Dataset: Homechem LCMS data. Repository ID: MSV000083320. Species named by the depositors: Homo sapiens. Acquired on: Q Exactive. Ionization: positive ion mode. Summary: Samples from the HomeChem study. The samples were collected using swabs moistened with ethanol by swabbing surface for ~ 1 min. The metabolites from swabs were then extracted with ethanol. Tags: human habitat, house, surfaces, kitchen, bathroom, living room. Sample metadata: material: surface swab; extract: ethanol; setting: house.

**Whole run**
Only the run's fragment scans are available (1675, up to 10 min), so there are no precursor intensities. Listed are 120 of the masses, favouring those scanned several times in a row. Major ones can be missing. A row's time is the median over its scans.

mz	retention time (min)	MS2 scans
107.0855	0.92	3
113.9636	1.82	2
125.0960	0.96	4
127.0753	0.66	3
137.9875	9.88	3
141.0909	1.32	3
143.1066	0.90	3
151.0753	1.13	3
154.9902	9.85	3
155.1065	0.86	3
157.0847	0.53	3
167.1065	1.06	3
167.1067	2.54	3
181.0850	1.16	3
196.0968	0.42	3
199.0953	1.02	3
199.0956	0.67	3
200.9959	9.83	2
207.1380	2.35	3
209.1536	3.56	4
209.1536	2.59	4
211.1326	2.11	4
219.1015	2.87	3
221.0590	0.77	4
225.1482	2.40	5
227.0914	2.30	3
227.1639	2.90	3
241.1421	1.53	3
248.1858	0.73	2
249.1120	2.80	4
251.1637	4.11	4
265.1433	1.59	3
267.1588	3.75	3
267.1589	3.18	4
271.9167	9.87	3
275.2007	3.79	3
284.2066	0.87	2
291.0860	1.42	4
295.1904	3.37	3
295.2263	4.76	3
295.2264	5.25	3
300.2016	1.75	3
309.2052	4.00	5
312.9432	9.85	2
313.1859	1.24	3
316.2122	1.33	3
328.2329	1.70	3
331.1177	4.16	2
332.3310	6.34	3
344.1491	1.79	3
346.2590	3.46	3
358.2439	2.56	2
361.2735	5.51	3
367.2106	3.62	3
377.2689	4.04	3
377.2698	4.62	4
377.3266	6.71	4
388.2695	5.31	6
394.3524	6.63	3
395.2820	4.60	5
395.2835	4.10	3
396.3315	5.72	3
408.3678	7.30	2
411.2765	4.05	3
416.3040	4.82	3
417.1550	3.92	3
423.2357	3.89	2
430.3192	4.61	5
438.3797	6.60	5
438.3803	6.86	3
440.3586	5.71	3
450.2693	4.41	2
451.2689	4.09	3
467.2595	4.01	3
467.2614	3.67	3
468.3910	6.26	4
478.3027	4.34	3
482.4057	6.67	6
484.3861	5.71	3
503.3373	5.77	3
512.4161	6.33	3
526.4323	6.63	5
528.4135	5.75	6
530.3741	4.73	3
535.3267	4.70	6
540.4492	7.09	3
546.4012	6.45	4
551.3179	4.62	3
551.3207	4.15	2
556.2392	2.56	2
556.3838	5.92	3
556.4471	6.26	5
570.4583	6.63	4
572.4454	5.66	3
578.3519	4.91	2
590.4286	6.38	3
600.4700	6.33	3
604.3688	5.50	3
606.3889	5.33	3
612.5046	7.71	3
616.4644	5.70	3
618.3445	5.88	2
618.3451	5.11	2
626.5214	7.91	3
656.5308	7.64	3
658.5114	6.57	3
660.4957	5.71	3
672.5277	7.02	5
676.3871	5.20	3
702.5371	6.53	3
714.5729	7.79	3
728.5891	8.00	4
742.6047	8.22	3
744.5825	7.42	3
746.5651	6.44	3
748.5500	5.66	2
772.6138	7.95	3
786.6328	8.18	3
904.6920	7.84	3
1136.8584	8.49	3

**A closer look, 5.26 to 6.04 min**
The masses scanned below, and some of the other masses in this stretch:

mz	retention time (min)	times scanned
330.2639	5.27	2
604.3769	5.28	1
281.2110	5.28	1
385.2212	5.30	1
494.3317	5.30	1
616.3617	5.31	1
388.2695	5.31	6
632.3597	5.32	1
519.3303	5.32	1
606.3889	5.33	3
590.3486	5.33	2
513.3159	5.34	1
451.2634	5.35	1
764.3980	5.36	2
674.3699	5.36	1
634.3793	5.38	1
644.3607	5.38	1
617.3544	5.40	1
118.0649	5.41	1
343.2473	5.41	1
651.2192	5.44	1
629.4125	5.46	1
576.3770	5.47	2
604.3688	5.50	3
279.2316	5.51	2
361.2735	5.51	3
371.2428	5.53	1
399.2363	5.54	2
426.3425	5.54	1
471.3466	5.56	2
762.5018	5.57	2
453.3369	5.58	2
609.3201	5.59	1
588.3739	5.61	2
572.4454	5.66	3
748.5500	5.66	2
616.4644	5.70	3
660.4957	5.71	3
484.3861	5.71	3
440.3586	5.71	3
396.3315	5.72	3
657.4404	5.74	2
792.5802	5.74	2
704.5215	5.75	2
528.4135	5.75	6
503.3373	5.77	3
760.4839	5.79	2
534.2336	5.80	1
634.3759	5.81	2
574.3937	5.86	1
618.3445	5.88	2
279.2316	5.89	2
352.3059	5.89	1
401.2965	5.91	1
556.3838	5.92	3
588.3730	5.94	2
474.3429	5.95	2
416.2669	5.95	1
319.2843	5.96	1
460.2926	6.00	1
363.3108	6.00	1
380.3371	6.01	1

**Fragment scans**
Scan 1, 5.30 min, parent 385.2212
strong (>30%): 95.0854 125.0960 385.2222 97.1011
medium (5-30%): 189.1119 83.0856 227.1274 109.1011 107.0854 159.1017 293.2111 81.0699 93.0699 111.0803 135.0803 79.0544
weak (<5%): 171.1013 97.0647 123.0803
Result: Ion formula probably C18H34NaO7+. Another ion of the same compound would help confirm this. Confidence 0.50.
Peak formulas, by exact mass: 79.0544 = C6H7+; 81.0699 = C6H9+; 83.0856 = C6H11+; 93.0699 = C7H9+; 95.0854 = C7H11+; 97.0647 = C6H9O+; 97.1011 = C7H13+; 107.0854 = C8H11+; 109.1011 = C8H13+; 111.0803 = C7H11O+; 123.0803 = C8H11O+; 125.0960 = C8H13O+; 135.0803 = C9H11O+; 159.1017 = C8H15O3+; 171.1013 = C9H15O3+; 189.1119 = C9H17O4+ (loss of C9H17NaO3); 227.1274 = C12H19O4+; 293.2111 = C18H29O3+; 385.2222 = C18H34NaO7+ (precursor)

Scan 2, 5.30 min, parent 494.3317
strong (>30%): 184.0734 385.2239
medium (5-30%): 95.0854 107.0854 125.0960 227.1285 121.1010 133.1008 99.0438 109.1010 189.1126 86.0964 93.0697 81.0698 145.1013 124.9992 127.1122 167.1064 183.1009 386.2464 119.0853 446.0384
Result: Fragments with one fitting formula: 145.1013 C11H13+, 133.1008 C10H13+, 127.1122 C8H15O+, 125.0960 C8H13O+, 121.1010 C9H13+, 119.0853 C9H11+, 109.1010 C8H13+, 107.0854 C8H11+, 99.0438 C5H7O2+, 95.0854 C7H11+, 93.0697 C7H9+, 86.0964 C5H12N+, 81.0698 C6H9+. Formula: undetermined. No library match.

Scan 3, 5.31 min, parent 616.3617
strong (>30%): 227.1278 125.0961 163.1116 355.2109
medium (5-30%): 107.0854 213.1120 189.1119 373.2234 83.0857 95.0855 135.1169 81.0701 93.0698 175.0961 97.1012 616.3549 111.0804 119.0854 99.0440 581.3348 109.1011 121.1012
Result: Tentative formulas, best first: C31H55NO9P+, score 0.50; C38H50NO6+, score 0.15. The first would be C31H54NO9P as [M+H]+. If C31H55NO9P+: assigned product ions: 355.2109 C19H31O6+, 227.1278 C12H19O4+, 213.1120 C11H17O4+, 189.1119 C9H17O4+, 175.0961 C8H15O4+, 163.1116 C11H15O+, 135.1169 C10H15+, 125.0961 C8H13O+, 121.1012 C9H13+, 119.0854 C9H11+, 111.0804 C7H11O+, 109.1011 C8H13+, 107.0854 C8H11+, 99.0440 C5H7O2+, 97.1012 C7H13+, 95.0855 C7H11+, 93.0698 C7H9+, 83.0857 C6H11+, 81.0701 C6H9+. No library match.

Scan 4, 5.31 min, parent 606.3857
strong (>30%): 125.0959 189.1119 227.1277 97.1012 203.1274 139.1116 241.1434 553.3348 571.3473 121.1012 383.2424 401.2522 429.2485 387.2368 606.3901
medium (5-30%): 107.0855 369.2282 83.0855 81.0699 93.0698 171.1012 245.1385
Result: Ion formula probably C30H56NO11+.
Peak formulas, by exact mass: 81.0699 = C6H9+; 83.0855 = C6H11+; 93.0698 = C7H9+; 97.1012 = C7H13+; 107.0855 = C8H11+; 121.1012 = C9H13+; 125.0959 = C8H13O+; 139.1116 = C9H15O+; 171.1012 = C9H15O3+; 189.1119 = C9H17O4+; 203.1274 = C10H19O4+; 227.1277 = C12H19O4+; 241.1434 = C13H21O4+; 245.1385 = C12H21O5+; 369.2282 = C20H33O6+; 383.2424 = C21H35O6+; 387.2368 = C20H35O7+; 401.2522 = C21H37O7+; 429.2485 = C22H37O8+ (loss of C8H19NO3); 553.3348 = C30H49O9+ (loss of 2 H2O + NH3); 571.3473 = C30H51O10+ (loss of H2O + NH3); 606.3901 = C30H56NO11+ (precursor)

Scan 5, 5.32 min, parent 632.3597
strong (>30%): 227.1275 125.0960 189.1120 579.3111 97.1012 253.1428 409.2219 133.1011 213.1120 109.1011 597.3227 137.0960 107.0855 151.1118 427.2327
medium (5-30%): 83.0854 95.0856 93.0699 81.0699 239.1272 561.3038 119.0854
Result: Losses from the precursor: H2O + NH3 to 597.3227. Fragments with one fitting formula: 151.1118 C10H15O+, 137.0960 C9H13O+, 133.1011 C10H13+, 125.0960 C8H13O+, 119.0854 C9H11+, 109.1011 C8H13+, 107.0855 C8H11+, 97.1012 C7H13+, 95.0856 C7H11+, 93.0699 C7H9+, 83.0854 C6H11+, 81.0699 C6H9+. Tentative formulas, best first: C38H50NO7+, score 0.13. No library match.

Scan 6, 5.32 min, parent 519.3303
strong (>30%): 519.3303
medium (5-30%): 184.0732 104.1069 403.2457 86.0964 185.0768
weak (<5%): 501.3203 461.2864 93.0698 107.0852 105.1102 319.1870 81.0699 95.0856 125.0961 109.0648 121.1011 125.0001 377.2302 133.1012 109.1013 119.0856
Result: Losses from the precursor: H2O to 501.3203. Fragments with one fitting formula: 133.1012 C10H13+, 125.0961 C8H13O+, 121.1011 C9H13+, 119.0856 C9H11+, 109.1013 C8H13+, 109.0648 C7H9O+, 107.0852 C8H11+, 104.1069 C5H14NO+, 95.0856 C7H11+, 93.0698 C7H9+, 86.0964 C5H12N+, 81.0699 C6H9+. Formula: undetermined. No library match.

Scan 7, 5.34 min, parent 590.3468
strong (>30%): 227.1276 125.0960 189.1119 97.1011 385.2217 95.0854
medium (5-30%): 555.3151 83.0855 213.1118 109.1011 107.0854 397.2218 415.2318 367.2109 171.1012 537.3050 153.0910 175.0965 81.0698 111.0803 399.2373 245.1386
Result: Fragments with one fitting formula: 171.1012 C9H15O3+, 153.0910 C9H13O2+, 125.0960 C8H13O+, 111.0803 C7H11O+, 109.1011 C8H13+, 107.0854 C8H11+, 97.1011 C7H13+, 95.0854 C7H11+, 83.0855 C6H11+, 81.0698 C6H9+. Tentative formulas, best first: C29H53NO9P+, score 0.09. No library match.

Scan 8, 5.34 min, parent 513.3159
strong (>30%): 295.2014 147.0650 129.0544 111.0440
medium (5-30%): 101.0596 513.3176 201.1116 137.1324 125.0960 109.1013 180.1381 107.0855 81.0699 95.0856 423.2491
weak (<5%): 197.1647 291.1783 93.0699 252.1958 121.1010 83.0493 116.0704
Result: Ion formula probably C29H46NaO6+. This spectrum alone may not be enough to confirm it. Confidence 0.54.
Peak formulas, by exact mass: 81.0699 = C6H9+; 83.0493 = C5H7O+; 93.0699 = C7H9+; 95.0856 = C7H11+; 101.0596 = C5H9O2+; 107.0855 = C8H11+; 109.1013 = C8H13+; 111.0440 = C6H7O2+; 121.1010 = C9H13+; 125.0960 = C8H13O+; 129.0544 = C6H9O3+; 137.1324 = C10H17+; 147.0650 = C6H11O4+; 201.1116 = C10H17O4+; 423.2491 = C25H36NaO4+ (loss of C4H10O2); 513.3176 = C29H46NaO6+ (precursor)

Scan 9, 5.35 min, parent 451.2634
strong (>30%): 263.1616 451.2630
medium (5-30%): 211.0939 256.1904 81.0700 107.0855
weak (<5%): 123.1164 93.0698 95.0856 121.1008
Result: Fragments with one fitting formula: 107.0855 C8H11+, 81.0700 C6H9+. Formula: undetermined. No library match.

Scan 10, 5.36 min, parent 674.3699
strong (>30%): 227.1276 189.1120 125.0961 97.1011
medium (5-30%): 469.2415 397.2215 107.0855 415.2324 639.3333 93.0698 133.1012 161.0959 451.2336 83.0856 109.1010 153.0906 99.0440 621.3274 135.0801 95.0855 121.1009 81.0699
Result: Losses from the precursor: H2O + NH3 to 639.3333. Fragments with one fitting formula: 135.0801 C9H11O+, 133.1012 C10H13+, 125.0961 C8H13O+, 121.1009 C9H13+, 109.1010 C8H13+, 107.0855 C8H11+, 99.0440 C5H7O2+, 97.1011 C7H13+, 95.0855 C7H11+, 93.0698 C7H9+, 83.0856 C6H11+, 81.0699 C6H9+. Tentative formulas, best first: C40H52NO8+, score 0.16. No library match.

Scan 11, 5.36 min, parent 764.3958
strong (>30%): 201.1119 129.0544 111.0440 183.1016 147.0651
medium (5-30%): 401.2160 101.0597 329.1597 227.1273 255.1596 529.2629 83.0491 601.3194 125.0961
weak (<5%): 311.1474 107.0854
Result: Fragments with one fitting formula: 147.0651 C6H11O4+, 129.0544 C6H9O3+, 125.0961 C8H13O+, 111.0440 C6H7O2+, 101.0597 C5H9O2+, 83.0491 C5H7O+. Formula: undetermined. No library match.

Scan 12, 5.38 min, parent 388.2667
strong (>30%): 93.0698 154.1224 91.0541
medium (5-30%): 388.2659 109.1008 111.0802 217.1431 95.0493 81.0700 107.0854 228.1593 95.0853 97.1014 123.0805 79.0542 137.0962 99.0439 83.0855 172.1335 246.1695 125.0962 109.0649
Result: Fragments with one fitting formula: 172.1335 C9H18NO2+, 154.1224 C9H16NO+, 137.0962 C9H13O+, 125.0962 C8H13O+, 123.0805 C8H11O+, 111.0802 C7H11O+, 109.1008 C8H13+, 109.0649 C7H9O+, 107.0854 C8H11+, 99.0439 C5H7O2+, 97.1014 C7H13+, 95.0853 C7H11+, 95.0493 C6H7O+, 93.0698 C7H9+, 91.0541 C7H7+, 83.0855 C6H11+, 81.0700 C6H9+, 79.0542 C6H7+. Tentative formulas, best first: C18H39NNaO6+, score 0.09. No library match.

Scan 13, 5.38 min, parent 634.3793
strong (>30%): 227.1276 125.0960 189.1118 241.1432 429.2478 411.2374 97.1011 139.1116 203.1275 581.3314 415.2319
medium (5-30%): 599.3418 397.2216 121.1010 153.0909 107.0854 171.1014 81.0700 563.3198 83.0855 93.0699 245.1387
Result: Ion formula probably C31H56NO12+.
Peak formulas, by exact mass: 81.0700 = C6H9+; 83.0855 = C6H11+; 93.0699 = C7H9+; 97.1011 = C7H13+; 107.0854 = C8H11+; 121.1010 = C9H13+; 125.0960 = C8H13O+; 139.1116 = C9H15O+; 153.0909 = C9H13O2+; 171.1014 = C9H15O3+; 189.1118 = C9H17O4+; 203.1275 = C10H19O4+; 227.1276 = C12H19O4+; 241.1432 = C13H21O4+; 245.1387 = C12H21O5+; 397.2216 = C21H33O7+; 411.2374 = C22H35O7+; 415.2319 = C21H35O8+; 429.2478 = C22H37O8+; 563.3198 = C31H47O9+; 581.3314 = C31H49O10+ (loss of 2 H2O + NH3); 599.3418 = C31H51O11+ (loss of H2O + NH3)

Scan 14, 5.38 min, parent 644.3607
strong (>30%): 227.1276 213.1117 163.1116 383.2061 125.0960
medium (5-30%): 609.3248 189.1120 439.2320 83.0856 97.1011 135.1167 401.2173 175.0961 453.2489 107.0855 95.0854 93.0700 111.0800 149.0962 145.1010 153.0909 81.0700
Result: Losses from the precursor: H2O + NH3 to 609.3248. Fragments with one fitting formula: 163.1116 C11H15O+, 149.0962 C10H13O+, 145.1010 C11H13+, 135.1167 C10H15+, 125.0960 C8H13O+, 111.0800 C7H11O+, 107.0855 C8H11+, 97.1011 C7H13+, 95.0854 C7H11+, 93.0700 C7H9+, 83.0856 C6H11+, 81.0700 C6H9+. Formula: undetermined. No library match.

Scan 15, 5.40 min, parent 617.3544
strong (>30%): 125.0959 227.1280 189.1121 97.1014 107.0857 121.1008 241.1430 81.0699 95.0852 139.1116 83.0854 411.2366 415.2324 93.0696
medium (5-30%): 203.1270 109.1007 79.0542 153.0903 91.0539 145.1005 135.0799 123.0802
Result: Ion formula probably C31H53O12+.
Peak formulas, by exact mass: 79.0542 = C6H7+; 81.0699 = C6H9+; 83.0854 = C6H11+; 91.0539 = C7H7+; 93.0696 = C7H9+; 95.0852 = C7H11+; 97.1014 = C7H13+; 107.0857 = C8H11+; 109.1007 = C8H13+; 121.1008 = C9H13+; 123.0802 = C8H11O+; 125.0959 = C8H13O+; 135.0799 = C9H11O+; 139.1116 = C9H15O+; 145.1005 = C11H13+; 153.0903 = C9H13O2+; 189.1121 = C9H17O4+; 203.1270 = C10H19O4+; 227.1280 = C12H19O4+; 241.1430 = C13H21O4+; 411.2366 = C22H35O7+; 415.2324 = C21H35O8+

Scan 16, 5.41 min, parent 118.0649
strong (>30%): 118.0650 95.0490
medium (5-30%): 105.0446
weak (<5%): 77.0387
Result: Ion formula probably C8H8N+.

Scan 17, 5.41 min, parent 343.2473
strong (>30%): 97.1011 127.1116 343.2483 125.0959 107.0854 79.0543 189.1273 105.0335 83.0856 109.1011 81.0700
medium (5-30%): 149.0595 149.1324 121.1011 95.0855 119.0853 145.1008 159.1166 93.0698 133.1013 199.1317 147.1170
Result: Ion formula probably C19H35O5+.
Peak formulas, by exact mass: 79.0543 = C6H7+; 81.0700 = C6H9+; 83.0856 = C6H11+; 93.0698 = C7H9+; 95.0855 = C7H11+; 97.1011 = C7H13+; 105.0335 = C7H5O+; 107.0854 = C8H11+; 109.1011 = C8H13+; 119.0853 = C9H11+; 121.1011 = C9H13+; 125.0959 = C8H13O+; 127.1116 = C8H15O+; 133.1013 = C10H13+; 145.1008 = C11H13+; 147.1170 = C11H15+; 149.0595 = C9H9O2+; 149.1324 = C11H17+ (loss of C8H18O5); 159.1166 = C12H15+; 199.1317 = C11H19O3+ (loss of C8H16O2); 343.2483 = C19H35O5+ (precursor)

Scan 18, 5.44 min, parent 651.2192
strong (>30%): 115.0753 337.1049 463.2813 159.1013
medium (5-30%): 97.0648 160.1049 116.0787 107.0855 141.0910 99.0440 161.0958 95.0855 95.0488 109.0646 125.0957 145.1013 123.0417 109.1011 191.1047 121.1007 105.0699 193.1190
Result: Ion formula probably C36H36NaO10+. Confidence 0.81.
Peak formulas, by exact mass: 95.0488 = C6H7O+; 95.0855 = C7H11+; 97.0648 = C6H9O+; 99.0440 = C5H7O2+; 105.0699 = C8H9+; 107.0855 = C8H11+; 109.0646 = C7H9O+; 109.1011 = C8H13+; 115.0753 = C6H11O2+; 121.1007 = C9H13+; 123.0417 = C5H8NaO2+; 125.0957 = C8H13O+; 141.0910 = C8H13O2+; 145.1013 = C11H13+; 159.1013 = C8H15O3+; 161.0958 = C11H13O+; 191.1047 = C10H16NaO2+; 193.1190 = C10H18NaO2+; 337.1049 = C18H18NaO5+

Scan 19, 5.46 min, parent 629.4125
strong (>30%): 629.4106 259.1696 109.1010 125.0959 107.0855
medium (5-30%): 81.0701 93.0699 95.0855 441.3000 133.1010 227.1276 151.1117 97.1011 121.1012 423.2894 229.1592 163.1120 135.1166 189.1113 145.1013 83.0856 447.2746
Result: Fragments with one fitting formula: 163.1120 C11H15O+, 151.1117 C10H15O+, 145.1013 C11H13+, 135.1166 C10H15+, 133.1010 C10H13+, 125.0959 C8H13O+, 121.1012 C9H13+, 109.1010 C8H13+, 107.0855 C8H11+, 97.1011 C7H13+, 95.0855 C7H11+, 93.0699 C7H9+, 83.0856 C6H11+, 81.0701 C6H9+. Tentative formulas, best first: C31H57N4O9+, score 0.11. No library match.

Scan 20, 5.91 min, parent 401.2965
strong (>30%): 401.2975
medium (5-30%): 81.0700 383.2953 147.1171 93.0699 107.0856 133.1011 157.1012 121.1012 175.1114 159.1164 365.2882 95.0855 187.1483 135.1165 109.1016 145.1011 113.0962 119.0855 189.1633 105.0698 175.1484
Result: Fragments with one fitting formula: 159.1164 C12H15+, 157.1012 C12H13+, 147.1171 C11H15+, 145.1011 C11H13+, 135.1165 C10H15+, 133.1011 C10H13+, 121.1012 C9H13+, 119.0855 C9H11+, 113.0962 C7H13O+, 109.1016 C8H13+, 107.0856 C8H11+, 105.0698 C8H9+, 95.0855 C7H11+, 93.0699 C7H9+, 81.0700 C6H9+. Formula: undetermined. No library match.

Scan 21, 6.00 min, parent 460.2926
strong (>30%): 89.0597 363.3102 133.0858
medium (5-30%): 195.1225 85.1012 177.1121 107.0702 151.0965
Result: [M+NH4]+ of C20H42O8S; a weak lead is CCCCCCCCCCCCOCCOCCOCCOCCOS(=O)(=O)O or something close to it. Confidence 0.69. Likely class: Organic sulfuric acids and derivatives. A better scan would help confirm this.
Peak formulas, by exact mass: 85.1012 = C6H13+; 89.0597 = C4H9O2+; 107.0702 = C4H11O3+; 133.0858 = C6H13O3+; 151.0965 = C6H15O4+; 177.1121 = C8H17O4+; 195.1225 = C8H19O5+; 363.3102 = C20H43O5+ (loss of H3NO3S)

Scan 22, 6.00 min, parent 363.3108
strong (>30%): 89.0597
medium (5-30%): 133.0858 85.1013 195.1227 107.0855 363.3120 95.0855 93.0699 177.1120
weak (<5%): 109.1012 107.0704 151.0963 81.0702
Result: [M+H]+ of C20H42O5; a weak lead is 3,6,9,12-Tetraoxatetracosan-1-ol, CCCCCCCCCCCCOCCOCCOCCOCCO or something close to it. Confidence 0.57. Likely class: Organooxygen compounds.
Peak formulas, by exact mass: 81.0702 = C6H9+; 85.1013 = C6H13+; 93.0699 = C7H9+; 95.0855 = C7H11+; 107.0704 = C4H11O3+; 107.0855 = C8H11+; 109.1012 = C8H13+; 151.0963 = C6H15O4+; 195.1227 = C8H19O5+ (loss of C12H24); 363.3120 = C20H43O5+ (precursor)
Possible structures for C20H42O5 [M+H]+ (probability): 3,6,9,12-Tetraoxatetracosan-1-ol, CCCCCCCCCCCCOCCOCCOCCOCCO 0.30; 2-[2-[2-[2-(3-methylundecoxy)ethoxy]ethoxy]ethoxy]ethanol, CCCCCCCCC(C)CCOCCOCCOCCOCCO 0.03; none of these 0.67

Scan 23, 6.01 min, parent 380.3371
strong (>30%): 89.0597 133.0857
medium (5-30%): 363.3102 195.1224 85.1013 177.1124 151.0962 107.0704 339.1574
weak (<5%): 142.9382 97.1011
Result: Appears at about the same time as scan 22, and the two masses fit one molecule, C20H42O5, as [M+H]+ there and [M+NH4]+ here. Likely 3,6,9,12-Tetraoxatetracosan-1-ol, CCCCCCCCCCCCOCCOCCOCCOCCO or a close isomer (C20H42O5, [M+NH4]+). Confidence 0.82.
Peak formulas, by exact mass: 85.1013 = C6H13+; 97.1011 = C7H13+; 107.0704 = C4H11O3+; 151.0962 = C6H15O4+; 195.1224 = C8H19O5+ (loss of C12H27N); 363.3102 = C20H43O5+ (loss of NH3)

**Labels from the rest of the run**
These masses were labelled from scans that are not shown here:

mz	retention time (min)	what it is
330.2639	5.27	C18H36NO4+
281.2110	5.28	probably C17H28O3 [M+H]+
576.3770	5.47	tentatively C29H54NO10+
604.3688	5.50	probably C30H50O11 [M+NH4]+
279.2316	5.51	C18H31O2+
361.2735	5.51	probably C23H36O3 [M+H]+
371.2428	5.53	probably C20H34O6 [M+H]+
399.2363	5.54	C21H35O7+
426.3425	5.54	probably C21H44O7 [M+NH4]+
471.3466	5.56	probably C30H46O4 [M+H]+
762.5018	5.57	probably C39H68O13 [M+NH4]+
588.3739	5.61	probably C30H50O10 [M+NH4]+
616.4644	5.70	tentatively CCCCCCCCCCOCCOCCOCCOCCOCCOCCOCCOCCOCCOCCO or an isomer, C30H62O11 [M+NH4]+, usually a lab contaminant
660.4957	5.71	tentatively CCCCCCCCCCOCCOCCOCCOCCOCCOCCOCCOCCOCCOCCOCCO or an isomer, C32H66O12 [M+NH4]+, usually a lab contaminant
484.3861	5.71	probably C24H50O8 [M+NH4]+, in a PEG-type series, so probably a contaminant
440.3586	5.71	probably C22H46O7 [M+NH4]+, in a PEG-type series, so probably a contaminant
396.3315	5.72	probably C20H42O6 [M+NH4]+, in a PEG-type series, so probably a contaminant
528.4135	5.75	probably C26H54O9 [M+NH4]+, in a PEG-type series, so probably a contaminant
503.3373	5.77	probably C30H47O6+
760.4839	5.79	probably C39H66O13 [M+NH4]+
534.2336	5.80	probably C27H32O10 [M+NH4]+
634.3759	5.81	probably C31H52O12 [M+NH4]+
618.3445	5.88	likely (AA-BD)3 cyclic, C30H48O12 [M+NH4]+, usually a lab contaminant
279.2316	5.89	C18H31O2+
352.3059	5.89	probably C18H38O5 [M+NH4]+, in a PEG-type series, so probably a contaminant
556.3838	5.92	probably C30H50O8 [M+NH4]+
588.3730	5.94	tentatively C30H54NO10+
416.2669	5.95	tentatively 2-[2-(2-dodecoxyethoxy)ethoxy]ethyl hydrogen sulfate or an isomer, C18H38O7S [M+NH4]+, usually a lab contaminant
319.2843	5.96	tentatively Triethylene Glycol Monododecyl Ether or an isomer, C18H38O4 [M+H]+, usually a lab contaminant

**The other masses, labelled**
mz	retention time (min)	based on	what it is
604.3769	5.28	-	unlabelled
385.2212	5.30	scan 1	tentatively C18H34NaO7+
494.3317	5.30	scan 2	unlabelled
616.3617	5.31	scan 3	unlabelled
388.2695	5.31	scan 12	unlabelled
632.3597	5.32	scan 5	unlabelled
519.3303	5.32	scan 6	unlabelled
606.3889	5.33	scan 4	tentatively C30H56NO11+
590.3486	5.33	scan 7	unlabelled
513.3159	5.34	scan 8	tentatively C29H46NaO6+
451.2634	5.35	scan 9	unlabelled
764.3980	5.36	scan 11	unlabelled
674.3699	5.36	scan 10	unlabelled
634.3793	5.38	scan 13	tentatively C31H56NO12+
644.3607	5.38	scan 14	unlabelled
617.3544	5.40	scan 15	tentatively C31H53O12+
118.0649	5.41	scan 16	tentatively C8H8N+
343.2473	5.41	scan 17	tentatively C19H35O5+
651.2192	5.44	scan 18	tentatively C36H36NaO10+
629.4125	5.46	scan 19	unlabelled
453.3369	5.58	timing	probably [M+H-H2O]+ of the molecule that gives 471.3466 (C30H46O4)
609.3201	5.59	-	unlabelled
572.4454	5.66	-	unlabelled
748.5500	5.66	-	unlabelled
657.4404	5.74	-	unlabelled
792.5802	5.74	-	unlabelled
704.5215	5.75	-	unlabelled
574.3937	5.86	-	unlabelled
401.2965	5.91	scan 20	unlabelled
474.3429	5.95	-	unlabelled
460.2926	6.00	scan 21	tentatively CCCCCCCCCCCCOCCOCCOCCOCCOS(=O)(=O)O or an isomer, C20H42O8S [M+NH4]+, usually a lab contaminant
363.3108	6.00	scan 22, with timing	probably [M+H]+ of the molecule that gives 380.3371 (likely 3,6,9,12-Tetraoxatetracosan-1-ol or an isomer), usually a lab contaminant
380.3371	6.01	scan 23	likely 3,6,9,12-Tetraoxatetracosan-1-ol or an isomer, C20H42O5 [M+NH4]+, usually a lab contaminant

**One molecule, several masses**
- At 5.56 min, 2 masses probably come from one molecule, C30H46O4: 471.3466 [M+H]+ and 453.3369 [M+H-H2O]+.
- At 6.01 min, 2 masses probably come from one molecule, likely 3,6,9,12-Tetraoxatetracosan-1-ol or an isomer (C20H42O5), usually a lab contaminant: 380.3371 [M+NH4]+ and 363.3108 [M+H]+.